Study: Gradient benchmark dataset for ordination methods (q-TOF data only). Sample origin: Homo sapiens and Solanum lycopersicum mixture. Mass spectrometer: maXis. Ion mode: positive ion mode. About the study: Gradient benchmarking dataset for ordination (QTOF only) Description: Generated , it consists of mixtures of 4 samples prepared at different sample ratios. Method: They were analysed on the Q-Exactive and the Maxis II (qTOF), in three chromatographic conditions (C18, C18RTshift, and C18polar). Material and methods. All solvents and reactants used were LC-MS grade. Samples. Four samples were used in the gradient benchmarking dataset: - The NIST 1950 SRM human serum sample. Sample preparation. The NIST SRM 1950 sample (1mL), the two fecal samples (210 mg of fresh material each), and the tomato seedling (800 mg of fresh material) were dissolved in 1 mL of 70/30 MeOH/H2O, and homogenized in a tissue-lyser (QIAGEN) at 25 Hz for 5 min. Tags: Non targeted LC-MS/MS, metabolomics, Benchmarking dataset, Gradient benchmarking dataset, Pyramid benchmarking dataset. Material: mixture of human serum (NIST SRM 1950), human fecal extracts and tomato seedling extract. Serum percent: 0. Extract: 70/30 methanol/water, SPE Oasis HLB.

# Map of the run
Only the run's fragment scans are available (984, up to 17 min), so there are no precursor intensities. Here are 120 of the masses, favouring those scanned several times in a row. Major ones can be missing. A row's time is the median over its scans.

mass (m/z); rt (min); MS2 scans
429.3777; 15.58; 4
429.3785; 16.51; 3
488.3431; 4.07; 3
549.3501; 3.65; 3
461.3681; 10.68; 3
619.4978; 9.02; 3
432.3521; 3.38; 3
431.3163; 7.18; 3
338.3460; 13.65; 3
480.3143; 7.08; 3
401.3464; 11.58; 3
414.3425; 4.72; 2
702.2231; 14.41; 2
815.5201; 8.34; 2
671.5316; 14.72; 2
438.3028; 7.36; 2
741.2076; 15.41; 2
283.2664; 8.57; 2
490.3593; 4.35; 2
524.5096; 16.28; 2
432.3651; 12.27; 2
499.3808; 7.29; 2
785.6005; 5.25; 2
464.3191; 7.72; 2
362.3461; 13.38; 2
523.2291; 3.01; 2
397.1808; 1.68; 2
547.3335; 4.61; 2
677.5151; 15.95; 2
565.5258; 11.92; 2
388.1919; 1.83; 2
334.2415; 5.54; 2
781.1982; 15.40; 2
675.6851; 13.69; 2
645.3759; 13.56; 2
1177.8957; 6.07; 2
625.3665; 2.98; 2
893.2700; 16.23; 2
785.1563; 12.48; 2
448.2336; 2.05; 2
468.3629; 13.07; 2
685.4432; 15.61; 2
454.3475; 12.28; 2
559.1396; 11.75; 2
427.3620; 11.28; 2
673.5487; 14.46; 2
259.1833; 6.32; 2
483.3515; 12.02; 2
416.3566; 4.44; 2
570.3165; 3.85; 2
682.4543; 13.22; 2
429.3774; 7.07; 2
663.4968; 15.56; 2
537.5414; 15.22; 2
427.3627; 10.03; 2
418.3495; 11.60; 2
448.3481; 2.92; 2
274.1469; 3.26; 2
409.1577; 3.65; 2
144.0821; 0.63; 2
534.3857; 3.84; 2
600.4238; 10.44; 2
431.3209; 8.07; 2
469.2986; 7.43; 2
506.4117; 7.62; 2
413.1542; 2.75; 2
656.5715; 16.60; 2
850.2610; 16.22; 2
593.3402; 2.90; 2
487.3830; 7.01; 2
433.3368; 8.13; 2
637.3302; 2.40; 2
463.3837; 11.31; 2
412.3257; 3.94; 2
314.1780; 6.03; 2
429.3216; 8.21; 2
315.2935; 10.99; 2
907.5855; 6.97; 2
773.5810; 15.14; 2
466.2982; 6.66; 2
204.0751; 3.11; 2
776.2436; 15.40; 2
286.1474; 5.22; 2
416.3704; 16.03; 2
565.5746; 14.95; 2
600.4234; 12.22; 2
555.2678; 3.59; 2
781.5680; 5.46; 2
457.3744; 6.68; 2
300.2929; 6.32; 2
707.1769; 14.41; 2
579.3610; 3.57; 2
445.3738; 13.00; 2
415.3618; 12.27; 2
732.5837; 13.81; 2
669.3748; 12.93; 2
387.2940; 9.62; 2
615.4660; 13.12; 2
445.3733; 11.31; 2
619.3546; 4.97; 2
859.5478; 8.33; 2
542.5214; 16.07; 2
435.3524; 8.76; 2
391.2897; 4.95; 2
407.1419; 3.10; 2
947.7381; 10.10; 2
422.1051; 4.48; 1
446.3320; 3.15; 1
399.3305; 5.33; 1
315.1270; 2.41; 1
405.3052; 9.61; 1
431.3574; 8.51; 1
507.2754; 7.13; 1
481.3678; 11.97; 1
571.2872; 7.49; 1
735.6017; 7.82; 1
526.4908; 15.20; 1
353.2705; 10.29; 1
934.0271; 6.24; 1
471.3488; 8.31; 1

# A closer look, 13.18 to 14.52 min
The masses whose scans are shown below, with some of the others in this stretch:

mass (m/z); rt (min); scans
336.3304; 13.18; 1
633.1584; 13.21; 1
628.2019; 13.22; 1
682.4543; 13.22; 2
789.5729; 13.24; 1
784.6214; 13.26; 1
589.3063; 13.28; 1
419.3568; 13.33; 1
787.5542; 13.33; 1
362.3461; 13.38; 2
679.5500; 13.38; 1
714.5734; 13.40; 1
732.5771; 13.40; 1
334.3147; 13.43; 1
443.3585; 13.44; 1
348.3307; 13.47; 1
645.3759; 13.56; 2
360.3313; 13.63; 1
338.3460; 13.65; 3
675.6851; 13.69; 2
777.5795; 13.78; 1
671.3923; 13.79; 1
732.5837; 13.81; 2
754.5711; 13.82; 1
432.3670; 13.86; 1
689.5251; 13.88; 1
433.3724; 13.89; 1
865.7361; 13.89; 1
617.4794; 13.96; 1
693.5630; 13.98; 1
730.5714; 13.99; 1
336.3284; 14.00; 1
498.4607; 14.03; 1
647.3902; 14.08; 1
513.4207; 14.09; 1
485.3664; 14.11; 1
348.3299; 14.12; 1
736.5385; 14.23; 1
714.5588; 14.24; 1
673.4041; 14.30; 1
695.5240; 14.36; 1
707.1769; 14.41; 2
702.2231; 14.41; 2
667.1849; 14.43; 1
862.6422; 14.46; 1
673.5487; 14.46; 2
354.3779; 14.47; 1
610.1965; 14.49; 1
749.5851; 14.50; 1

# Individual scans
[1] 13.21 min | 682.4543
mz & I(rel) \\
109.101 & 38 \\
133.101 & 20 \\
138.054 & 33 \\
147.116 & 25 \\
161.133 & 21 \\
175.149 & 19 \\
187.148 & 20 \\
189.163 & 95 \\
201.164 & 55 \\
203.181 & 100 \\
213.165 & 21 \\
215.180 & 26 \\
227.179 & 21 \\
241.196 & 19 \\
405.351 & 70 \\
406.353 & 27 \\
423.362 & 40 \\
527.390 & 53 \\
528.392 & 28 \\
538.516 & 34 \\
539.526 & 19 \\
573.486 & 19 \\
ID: [M+H]+ of C44H59NO5; a weak lead is 7-Epizucchini factor A, CC1(COC(=O)c2ccccc2)CCC2(C)CCC3(C)C4=C(CCC3(C)C2C1)C1(C)CCC(OC(=O)c2ccc(N)cc2)C(C)(C)C1CC4O or something close to it.
Chance of each structure for C44H59NO5 [M+H]+: 29% 7-Epizucchini factor A, CC1(COC(=O)c2ccccc2)CCC2(C)CCC3(C)C4=C(CCC3(C)C2C1)C1(C)CCC(OC(=O)c2ccc(N)cc2)C(C)(C)C1CC4O; 71% not listed
Peak assignments: 109.101 C8H13+; 133.101 C10H13+; 138.054 C7H8NO2+; 147.116 C11H15+; 161.133 C12H17+; 175.149 C13H19+; 187.148 C14H19+; 189.163 C14H21+; 201.164 C15H21+; 203.181 C15H23+; 213.165 C16H21+; 215.180 C16H23+; 227.179 C17H23+; 241.196 C18H25+; 405.351 C30H45+; 423.362 C30H47O+; 527.390 C37H51O2+

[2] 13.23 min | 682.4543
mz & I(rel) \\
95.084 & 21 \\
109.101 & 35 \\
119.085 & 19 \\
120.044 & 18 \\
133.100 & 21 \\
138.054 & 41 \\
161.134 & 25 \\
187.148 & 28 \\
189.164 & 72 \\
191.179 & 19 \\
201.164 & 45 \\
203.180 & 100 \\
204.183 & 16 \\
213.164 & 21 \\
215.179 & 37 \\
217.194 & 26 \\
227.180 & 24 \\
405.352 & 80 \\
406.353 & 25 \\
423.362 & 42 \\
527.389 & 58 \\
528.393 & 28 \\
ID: [M+H]+ of C44H59NO5; a weak lead is 7-Epizucchini factor A, CC1(COC(=O)c2ccccc2)CCC2(C)CCC3(C)C4=C(CCC3(C)C2C1)C1(C)CCC(OC(=O)c2ccc(N)cc2)C(C)(C)C1CC4O or something close to it.
Chance of each structure for C44H59NO5 [M+H]+: 30% 7-Epizucchini factor A, CC1(COC(=O)c2ccccc2)CCC2(C)CCC3(C)C4=C(CCC3(C)C2C1)C1(C)CCC(OC(=O)c2ccc(N)cc2)C(C)(C)C1CC4O; 70% not listed
Peak assignments: 95.084 C7H11+; 109.101 C8H13+; 119.085 C9H11+; 120.044 C7H6NO+; 133.100 C10H13+; 138.054 C7H8NO2+; 161.134 C12H17+; 187.148 C14H19+; 189.164 C14H21+; 191.179 C14H23+; 201.164 C15H21+; 203.180 C15H23+; 213.164 C16H21+; 215.179 C16H23+; 217.194 C16H25+; 227.180 C17H23+; 405.352 C30H45+; 423.362 C30H47O+; 527.389 C37H51O2+

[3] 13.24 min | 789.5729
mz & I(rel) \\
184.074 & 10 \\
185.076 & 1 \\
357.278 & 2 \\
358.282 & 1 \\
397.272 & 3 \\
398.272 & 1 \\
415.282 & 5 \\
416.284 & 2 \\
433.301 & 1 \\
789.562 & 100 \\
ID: Tentative composition C42H82N2O9P+. A better scan would help confirm this.

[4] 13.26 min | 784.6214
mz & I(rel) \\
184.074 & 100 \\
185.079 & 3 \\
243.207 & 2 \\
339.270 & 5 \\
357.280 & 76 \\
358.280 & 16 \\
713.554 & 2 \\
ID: Tentative composition C45H87NO7P+.
Peak assignments: 357.280 C24H37O2+

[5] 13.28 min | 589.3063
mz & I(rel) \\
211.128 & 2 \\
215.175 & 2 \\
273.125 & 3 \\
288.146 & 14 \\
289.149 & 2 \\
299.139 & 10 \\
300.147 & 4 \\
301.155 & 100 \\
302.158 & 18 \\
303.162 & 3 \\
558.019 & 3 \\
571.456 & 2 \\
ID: Likely formula C33H40N4O6 ([M+H]+, ion C33H41N4O6+). Class: Tetrapyrroles and derivatives.
Chance of each structure for C33H40N4O6 [M+H]+: 25% CCC1=C(C)C(=Cc2[nH]c(Cc3[nH]c(C=C4NC(=O)C(CC)=C4C)c(C)c3CCC(=O)O)c(CCC(=O)O)c2C)NC1=O; 20% CCC1=C(C)C(=Cc2[nH]c(Cc3[nH]c(C=C4NC(=O)C(C)=C4CC)c(C)c3CCC(=O)O)c(CCC(=O)O)c2C)NC1=O; 6% CCC1=C(C)C(=O)N=C1Cc1[nH]c(Cc2[nH]c(CC3=NC(=O)C(C)=C3CC)c(C)c2CCC(=O)O)c(CCC(=O)O)c1C; 4% CCC1=C(C)C(=O)NC1=Cc1[nH]c(Cc2[nH]c(CC3=NC(=O)C(C)=C3CC)c(CCC(=O)O)c2C)c(C)c1CCC(=O)O; 45% not listed
Peak assignments: 299.139 C17H19N2O3+

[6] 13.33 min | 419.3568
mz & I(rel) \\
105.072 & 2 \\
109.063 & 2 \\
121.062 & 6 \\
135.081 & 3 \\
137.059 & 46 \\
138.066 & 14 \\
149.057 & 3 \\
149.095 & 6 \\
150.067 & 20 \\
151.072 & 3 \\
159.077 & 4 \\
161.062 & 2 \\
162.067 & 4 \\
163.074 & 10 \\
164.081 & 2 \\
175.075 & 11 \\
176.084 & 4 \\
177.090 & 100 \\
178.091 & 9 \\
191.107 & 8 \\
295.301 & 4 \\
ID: Likely formula C27H46O3 ([M+H]+, ion C27H47O3+). Class: Prenol lipids. A better scan would help confirm this.
Chance of each structure for C27H46O3 [M+H]+: 40% Cc1cc(O)cc2c1OC(C)(CCCC(C)CCCC(C)CCCC(C)CO)CC2; 60% not listed
Peak assignments: 137.059 C8H9O2+; 149.095 C10H13O+; 163.074 C10H11O2+; 175.075 C11H11O2+; 177.090 C11H13O2+; 191.107 C12H15O2+

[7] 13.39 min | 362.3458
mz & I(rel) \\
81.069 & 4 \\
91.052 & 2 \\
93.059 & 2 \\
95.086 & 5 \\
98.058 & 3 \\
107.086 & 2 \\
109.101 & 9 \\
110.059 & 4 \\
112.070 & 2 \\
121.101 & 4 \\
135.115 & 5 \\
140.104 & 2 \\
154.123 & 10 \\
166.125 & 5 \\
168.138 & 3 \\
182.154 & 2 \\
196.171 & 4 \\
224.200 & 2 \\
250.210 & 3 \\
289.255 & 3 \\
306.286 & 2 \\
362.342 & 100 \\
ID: Tentative composition C24H44NO+. A better scan would help confirm this.
Peak assignments: 81.069 C6H9+; 91.052 C7H7+; 95.086 C7H11+; 98.058 C5H8NO+; 107.086 C8H11+; 109.101 C8H13+; 110.059 C6H8NO+; 121.101 C9H13+; 135.115 C10H15+; 154.123 C9H16NO+; 168.138 C10H18NO+; 182.154 C11H20NO+; 196.171 C12H22NO+; 224.200 C14H26NO+; 289.255 C20H33O+; 362.342 C24H44NO+ (precursor)

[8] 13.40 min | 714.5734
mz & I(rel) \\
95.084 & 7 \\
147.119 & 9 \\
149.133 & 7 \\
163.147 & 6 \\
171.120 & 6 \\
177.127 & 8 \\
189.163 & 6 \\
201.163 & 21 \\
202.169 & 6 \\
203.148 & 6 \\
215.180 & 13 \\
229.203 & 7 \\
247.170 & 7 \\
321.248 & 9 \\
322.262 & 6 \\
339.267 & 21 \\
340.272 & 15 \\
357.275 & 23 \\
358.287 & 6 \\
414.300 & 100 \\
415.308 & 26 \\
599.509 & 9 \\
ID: Likely formula C44H75NO6 ([M+H]+, ion C44H76NO6+). A better scan would help confirm this.
Peak assignments: 95.084 C7H11+; 149.133 C11H17+; 163.147 C12H19+; 177.127 C12H17O+; 189.163 C14H21+; 201.163 C15H21+; 215.180 C16H23+; 247.170 C16H23O2+; 322.262 C16H36NO5+; 339.267 C24H35O+; 357.275 C24H37O2+; 414.300 C26H40NO3+

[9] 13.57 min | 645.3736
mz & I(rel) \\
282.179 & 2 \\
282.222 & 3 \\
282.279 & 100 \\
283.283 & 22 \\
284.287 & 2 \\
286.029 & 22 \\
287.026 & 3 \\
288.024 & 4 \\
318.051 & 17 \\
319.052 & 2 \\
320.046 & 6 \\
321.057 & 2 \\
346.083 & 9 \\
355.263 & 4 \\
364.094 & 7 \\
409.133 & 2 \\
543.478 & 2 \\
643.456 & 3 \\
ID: Likely formula C36H53ClN2O6 ([M+H]+, ion C36H54ClN2O6+). A better scan would help confirm this.
Chance of each structure for C36H53ClN2O6 [M+H]+: 17% CCCCCCCCCCCCCCCC(=O)NCCOCc1nc(C)c(C(=O)OC)c(-c2ccccc2Cl)c1C(=O)OCC (in silico); 83% not listed
Peak assignments: 282.279 C18H36NO+; 288.024 C11H11ClNO6+; 364.094 C18H19ClNO5+

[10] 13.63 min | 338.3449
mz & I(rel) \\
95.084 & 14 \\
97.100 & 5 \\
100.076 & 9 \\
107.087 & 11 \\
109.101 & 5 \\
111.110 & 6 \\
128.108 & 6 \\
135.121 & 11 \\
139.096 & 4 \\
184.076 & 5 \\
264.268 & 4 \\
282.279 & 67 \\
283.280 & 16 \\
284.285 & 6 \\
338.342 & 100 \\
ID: Likely formula C22H43NO ([M+H]+, ion C22H44NO+).
Peak assignments: 95.084 C7H11+; 97.100 C7H13+; 100.076 C5H10NO+; 107.087 C8H11+; 109.101 C8H13+; 128.108 C7H14NO+; 264.268 C18H34N+; 282.279 C18H36NO+; 338.342 C22H44NO+ (precursor)

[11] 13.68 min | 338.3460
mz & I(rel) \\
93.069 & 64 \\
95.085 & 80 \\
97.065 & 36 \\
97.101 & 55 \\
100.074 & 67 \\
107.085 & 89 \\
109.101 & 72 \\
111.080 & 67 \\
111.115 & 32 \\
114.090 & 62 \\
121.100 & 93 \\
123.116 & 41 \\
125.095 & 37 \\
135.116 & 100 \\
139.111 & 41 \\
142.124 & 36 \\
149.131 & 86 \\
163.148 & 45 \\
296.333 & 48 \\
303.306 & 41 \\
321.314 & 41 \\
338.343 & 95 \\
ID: Likely formula C22H43NO ([M+H]+, ion C22H44NO+). Class: Fatty Acyls.
Peak assignments: 93.069 C7H9+; 95.085 C7H11+; 97.065 C6H9O+; 97.101 C7H13+; 100.074 C5H10NO+; 107.085 C8H11+; 109.101 C8H13+; 111.080 C7H11O+; 111.115 C8H15+; 114.090 C6H12NO+; 121.100 C9H13+; 123.116 C9H15+; 125.095 C8H13O+; 135.116 C10H15+; 139.111 C9H15O+; 142.124 C8H16NO+; 149.131 C11H17+; 163.148 C12H19+; 296.333 C20H42N+; 303.306 C22H39+; 321.314 C22H41O+; 338.343 C22H44NO+ (precursor)

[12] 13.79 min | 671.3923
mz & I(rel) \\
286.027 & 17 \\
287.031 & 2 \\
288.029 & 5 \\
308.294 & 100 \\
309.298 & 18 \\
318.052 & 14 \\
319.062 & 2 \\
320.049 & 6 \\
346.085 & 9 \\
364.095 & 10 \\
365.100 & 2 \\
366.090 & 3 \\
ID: Tentative composition C38H56ClN2O6+.
Chance of each structure for C38H55ClN2O6 [M+H]+: 21% CCCCCCCCC=CCCCCCCCC(=O)NCCOCc1nc(C)c(C(=O)OC)c(-c2ccccc2Cl)c1C(=O)OCC (in silico); 79% not listed
Peak assignments: 308.294 C20H38NO+

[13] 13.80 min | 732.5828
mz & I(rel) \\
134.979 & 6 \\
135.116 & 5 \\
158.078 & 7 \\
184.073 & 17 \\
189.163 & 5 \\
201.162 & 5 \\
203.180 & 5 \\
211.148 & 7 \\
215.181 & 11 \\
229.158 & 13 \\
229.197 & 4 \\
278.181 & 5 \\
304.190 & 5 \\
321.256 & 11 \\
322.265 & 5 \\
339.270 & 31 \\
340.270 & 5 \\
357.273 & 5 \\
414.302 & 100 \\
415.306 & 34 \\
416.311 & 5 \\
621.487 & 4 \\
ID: Likely formula C44H77NO7 ([M+H]+, ion C44H78NO7+).
Chance of each structure for C44H77NO7 [M+H]+: 16% CCCCCCC(O)CCCCCCCCCCC(=O)OC1CCC2(C)C(CCC3C2CC(O)C2(C)C(C(C)CCC(=O)NCC(=O)O)CCC32)C1 (in silico); 84% not listed
Peak assignments: 135.116 C10H15+; 189.163 C14H21+; 201.162 C15H21+; 203.180 C15H23+; 211.148 C16H19+; 215.181 C16H23+; 229.158 C16H21O+; 229.197 C17H25+; 304.190 C18H26NO3+; 321.256 C24H33+; 339.270 C24H35O+; 414.302 C26H40NO3+

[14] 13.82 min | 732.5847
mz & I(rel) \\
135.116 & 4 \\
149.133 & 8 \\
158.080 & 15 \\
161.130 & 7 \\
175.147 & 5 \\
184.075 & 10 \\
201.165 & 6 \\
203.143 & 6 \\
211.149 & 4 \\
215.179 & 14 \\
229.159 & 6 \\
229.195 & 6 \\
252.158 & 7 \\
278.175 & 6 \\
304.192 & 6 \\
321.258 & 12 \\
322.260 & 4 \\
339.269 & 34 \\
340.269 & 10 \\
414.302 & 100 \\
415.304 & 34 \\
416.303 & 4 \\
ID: Likely formula C44H77NO7 ([M+H]+, ion C44H78NO7+).
Chance of each structure for C44H77NO7 [M+H]+: 16% CCCCCCC(O)CCCCCCCCCCC(=O)OC1CCC2(C)C(CCC3C2CC(O)C2(C)C(C(C)CCC(=O)NCC(=O)O)CCC32)C1 (in silico); 84% not listed
Peak assignments: 135.116 C10H15+; 149.133 C11H17+; 158.080 C7H12NO3+; 161.130 C12H17+; 175.147 C13H19+; 184.075 C12H10NO+; 201.165 C15H21+; 203.143 C14H19O+; 211.149 C16H19+; 215.179 C16H23+; 229.159 C16H21O+; 229.195 C17H25+; 252.158 C14H22NO3+; 278.175 C16H24NO3+; 304.192 C18H26NO3+; 321.258 C24H33+; 339.269 C24H35O+; 414.302 C26H40NO3+

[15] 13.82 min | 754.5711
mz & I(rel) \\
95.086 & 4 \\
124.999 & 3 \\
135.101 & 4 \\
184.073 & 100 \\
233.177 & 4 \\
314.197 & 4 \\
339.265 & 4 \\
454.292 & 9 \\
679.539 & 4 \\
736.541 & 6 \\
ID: Comes out with scan 13, and the two masses fit one molecule, C44H77NO7, as [M+H]+ there and [M+Na]+ here. Going by this scan only: Tentative composition C43H81NO7P+.
Peak assignments: 95.086 C7H11+; 135.101 C6H15O3+; 184.073 C5H15NO4P+; 454.292 C21H45NO7P+; 679.539 C41H76O5P+

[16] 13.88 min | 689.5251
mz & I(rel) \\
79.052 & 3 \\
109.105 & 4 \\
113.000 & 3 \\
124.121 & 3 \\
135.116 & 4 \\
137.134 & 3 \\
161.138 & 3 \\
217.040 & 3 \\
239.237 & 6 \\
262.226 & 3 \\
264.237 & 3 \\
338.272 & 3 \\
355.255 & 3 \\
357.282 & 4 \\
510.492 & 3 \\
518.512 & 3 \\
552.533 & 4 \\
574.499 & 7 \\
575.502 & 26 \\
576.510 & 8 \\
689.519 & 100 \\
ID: Tentative composition C37H74N2O7P+. A better scan would help confirm this.
Peak assignments: 135.116 C10H15+; 137.134 C10H17+; 239.237 C16H31O+; 357.282 C24H37O2+; 552.533 C35H70NO3+; 576.510 C33H71NO4P+; 689.519 C37H74N2O7P+ (precursor)

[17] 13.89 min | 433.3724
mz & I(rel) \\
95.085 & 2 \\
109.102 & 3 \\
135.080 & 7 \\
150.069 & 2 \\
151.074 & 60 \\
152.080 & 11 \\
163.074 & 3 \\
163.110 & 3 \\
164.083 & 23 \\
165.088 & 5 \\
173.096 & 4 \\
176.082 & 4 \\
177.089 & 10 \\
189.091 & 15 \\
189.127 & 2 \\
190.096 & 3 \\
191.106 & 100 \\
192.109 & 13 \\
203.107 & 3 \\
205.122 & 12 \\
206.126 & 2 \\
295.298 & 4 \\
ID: Tentative composition C28H49O3+. Class: Prenol lipids.
Chance of each structure for C28H48O3 [M+H]+: 10% 13'-Hydroxy-gamma-tocopherol, Cc1c(O)cc2c(c1C)OC(C)(CCCC(C)CCCC(C)CCCC(C)CO)CC2; 3% Cc1c(O)cc2c(c1C)OC(C)(CCCC(C)CCCC(C)CCCC(C)C)C(O)C2 (in silico); 3% Cc1cc(O)c(C)c2c1OC(C)(CCCC(C)CCCC(C)CCCC(C)CO)CC2 (in silico); 84% not listed
Peak assignments: 135.080 C9H11O+; 151.074 C9H11O2+; 177.089 C11H13O2+; 189.091 C12H13O2+; 191.106 C12H15O2+; 205.122 C13H17O2+; 295.298 C20H39O+

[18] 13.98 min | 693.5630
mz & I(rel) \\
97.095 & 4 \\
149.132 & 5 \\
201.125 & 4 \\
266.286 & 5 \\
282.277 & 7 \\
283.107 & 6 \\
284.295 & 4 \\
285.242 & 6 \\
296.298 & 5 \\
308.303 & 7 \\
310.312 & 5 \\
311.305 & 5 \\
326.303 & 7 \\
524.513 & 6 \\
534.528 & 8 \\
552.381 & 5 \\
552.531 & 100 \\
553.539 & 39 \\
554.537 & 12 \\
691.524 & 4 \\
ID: Likely the lipid PE-Cer 35:0;O3 (C37H77N2O7P, [M+H]+).
Peak assignments: 149.132 C11H17+; 266.286 C18H36N+; 282.277 C18H36NO+; 284.295 C18H38NO+; 296.298 C19H38NO+; 310.312 C20H40NO+; 311.305 C19H39N2O+; 326.303 C20H40NO2+; 552.531 C35H70NO3+

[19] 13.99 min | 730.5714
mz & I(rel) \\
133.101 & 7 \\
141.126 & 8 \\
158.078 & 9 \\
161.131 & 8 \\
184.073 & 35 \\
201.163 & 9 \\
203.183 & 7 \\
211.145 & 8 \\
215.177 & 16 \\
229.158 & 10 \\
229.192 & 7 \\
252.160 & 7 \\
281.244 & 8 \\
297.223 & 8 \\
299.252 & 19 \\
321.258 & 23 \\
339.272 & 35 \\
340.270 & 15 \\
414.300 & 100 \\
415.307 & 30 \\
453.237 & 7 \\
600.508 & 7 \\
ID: Tentative composition C41H81NO7P+.
Peak assignments: 133.101 C10H13+; 141.126 C9H17O+; 161.131 C12H17+; 184.073 C5H15NO4P+; 201.163 C15H21+; 211.145 C9H24O3P+; 215.177 C16H23+; 229.158 C16H21O+; 252.160 C14H22NO3+; 281.244 C18H33O2+; 297.223 C21H29O+; 414.300 C19H45NO6P+; 600.508 C35H71NO4P+

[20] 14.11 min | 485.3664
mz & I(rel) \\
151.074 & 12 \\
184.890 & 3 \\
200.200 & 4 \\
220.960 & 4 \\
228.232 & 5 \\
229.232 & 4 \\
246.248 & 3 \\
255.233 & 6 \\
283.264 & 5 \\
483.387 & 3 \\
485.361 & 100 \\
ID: Tentative composition C31H49O4+. A better scan would help confirm this.

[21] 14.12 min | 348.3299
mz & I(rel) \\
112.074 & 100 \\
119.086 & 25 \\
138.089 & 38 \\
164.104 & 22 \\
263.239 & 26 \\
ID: Tentative composition C23H42NO+. A better scan would help confirm this.
Peak assignments: 112.074 C6H10NO+; 119.086 C9H11+; 263.239 C18H31O+

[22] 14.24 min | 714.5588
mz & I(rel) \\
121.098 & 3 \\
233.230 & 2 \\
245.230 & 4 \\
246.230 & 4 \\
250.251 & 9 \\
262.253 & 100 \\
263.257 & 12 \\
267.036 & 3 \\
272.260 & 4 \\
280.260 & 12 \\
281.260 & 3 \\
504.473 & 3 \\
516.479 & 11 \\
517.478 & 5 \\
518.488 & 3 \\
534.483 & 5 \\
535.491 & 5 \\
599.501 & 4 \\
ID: Likely formula C40H75NO9 ([M+H]+, ion C40H76NO9+). Class: Sphingolipids.
Peak assignments: 250.251 C17H32N+; 262.253 C18H32N+; 272.260 C16H34NO2+; 516.479 C34H62NO2+; 534.483 C34H64NO3+; 535.491 C38H63O+

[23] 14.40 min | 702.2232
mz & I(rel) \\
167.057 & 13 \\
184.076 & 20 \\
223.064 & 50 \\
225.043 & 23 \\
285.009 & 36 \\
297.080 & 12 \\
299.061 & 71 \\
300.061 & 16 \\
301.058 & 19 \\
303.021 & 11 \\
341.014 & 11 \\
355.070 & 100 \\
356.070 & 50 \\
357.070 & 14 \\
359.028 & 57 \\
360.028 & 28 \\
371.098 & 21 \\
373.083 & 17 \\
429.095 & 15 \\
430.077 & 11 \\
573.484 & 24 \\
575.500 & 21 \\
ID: Reads as siloxane background ion.

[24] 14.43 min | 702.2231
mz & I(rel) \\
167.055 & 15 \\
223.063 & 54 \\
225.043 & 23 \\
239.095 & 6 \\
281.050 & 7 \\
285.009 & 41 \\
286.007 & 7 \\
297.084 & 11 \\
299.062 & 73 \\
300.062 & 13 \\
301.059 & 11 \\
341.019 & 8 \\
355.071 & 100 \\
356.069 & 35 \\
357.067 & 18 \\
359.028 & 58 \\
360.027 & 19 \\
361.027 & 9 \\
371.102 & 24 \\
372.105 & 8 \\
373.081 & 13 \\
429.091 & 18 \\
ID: Reads as siloxane background ion.

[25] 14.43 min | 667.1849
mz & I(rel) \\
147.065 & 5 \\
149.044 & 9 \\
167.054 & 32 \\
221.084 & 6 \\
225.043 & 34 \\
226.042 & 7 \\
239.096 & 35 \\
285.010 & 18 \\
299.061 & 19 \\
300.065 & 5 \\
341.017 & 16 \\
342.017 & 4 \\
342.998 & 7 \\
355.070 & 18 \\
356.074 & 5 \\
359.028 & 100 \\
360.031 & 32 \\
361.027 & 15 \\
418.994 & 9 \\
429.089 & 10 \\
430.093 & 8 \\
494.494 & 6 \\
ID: Reads as siloxane background ion.

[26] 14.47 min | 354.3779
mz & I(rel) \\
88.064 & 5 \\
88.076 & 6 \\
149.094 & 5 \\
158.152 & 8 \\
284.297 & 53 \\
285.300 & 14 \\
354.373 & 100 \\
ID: Likely formula C23H47NO ([M+H]+, ion C23H48NO+). Class: Fatty Acyls.
Peak assignments: 88.076 C4H10NO+; 284.297 C18H38NO+; 354.373 C23H48NO+ (precursor)

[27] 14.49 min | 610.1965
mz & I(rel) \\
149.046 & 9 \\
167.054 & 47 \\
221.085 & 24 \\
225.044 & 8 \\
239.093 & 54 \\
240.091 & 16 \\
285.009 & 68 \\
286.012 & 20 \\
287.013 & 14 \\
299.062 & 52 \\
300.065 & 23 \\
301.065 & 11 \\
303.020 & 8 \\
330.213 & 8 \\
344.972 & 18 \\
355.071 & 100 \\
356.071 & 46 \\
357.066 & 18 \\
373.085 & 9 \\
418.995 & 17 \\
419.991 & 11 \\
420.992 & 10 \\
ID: Reads as siloxane background ion.

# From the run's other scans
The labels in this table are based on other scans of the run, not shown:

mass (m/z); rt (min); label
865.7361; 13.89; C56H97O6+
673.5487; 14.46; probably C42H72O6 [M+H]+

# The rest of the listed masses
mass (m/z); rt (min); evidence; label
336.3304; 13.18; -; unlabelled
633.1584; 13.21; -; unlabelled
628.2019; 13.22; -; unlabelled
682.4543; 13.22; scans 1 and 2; tentatively 7-Epizucchini factor A or an isomer, C44H59NO5 [M+H]+
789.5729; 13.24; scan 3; tentatively C42H82N2O9P+
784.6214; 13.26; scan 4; tentatively C45H87NO7P+
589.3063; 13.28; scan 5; probably C33H40N4O6 [M+H]+
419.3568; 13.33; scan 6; probably C27H46O3 [M+H]+
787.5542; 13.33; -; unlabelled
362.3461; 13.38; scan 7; tentatively C24H44NO+
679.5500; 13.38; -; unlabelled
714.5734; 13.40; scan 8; probably C44H75NO6 [M+H]+
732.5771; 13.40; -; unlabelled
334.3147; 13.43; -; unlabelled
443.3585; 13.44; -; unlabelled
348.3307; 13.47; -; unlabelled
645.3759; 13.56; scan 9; probably C36H53ClN2O6 [M+H]+
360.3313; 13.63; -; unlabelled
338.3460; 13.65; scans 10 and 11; probably C22H43NO [M+H]+
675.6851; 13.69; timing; probably [2M+H]+ of the molecule that gives 338.3460 (C22H43NO)
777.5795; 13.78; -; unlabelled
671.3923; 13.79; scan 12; tentatively C38H56ClN2O6+
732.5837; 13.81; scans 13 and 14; probably C44H77NO7 [M+H]+
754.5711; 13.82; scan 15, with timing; tentatively C43H81NO7P+, though it may just be [M+Na]+ of the molecule that gives 732.5837 (C44H77NO7)
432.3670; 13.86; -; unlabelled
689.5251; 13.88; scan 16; tentatively C37H74N2O7P+
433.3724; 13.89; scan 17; tentatively C28H49O3+
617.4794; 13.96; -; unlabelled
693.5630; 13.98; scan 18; likely PE-Cer 35:0;O3, C37H77N2O7P [M+H]+
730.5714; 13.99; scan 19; tentatively C41H81NO7P+
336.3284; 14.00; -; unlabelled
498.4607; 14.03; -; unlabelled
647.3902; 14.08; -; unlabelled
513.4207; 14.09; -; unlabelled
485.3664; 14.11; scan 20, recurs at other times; tentatively C31H49O4+ (perhaps background, or a peak's tail)
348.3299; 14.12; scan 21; tentatively C23H42NO+
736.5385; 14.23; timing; probably [M+Na]+ of the molecule that gives 714.5588 (C40H75NO9)
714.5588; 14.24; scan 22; probably C40H75NO9 [M+H]+
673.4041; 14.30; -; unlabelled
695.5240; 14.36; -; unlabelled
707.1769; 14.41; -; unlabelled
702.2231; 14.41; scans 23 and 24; probably a siloxane background ion
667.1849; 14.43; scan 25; probably a siloxane background ion
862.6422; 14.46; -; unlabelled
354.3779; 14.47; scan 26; probably C23H47NO [M+H]+
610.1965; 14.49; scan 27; probably a siloxane background ion
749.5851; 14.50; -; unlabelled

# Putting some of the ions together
- At 13.65 min, 2 masses probably come from one molecule, C22H43NO: 338.3460 [M+H]+ and 675.6851 [2M+H]+.
- At 14.24 min, 2 masses probably come from one molecule, C40H75NO9: 714.5588 [M+H]+ and 736.5385 [M+Na]+.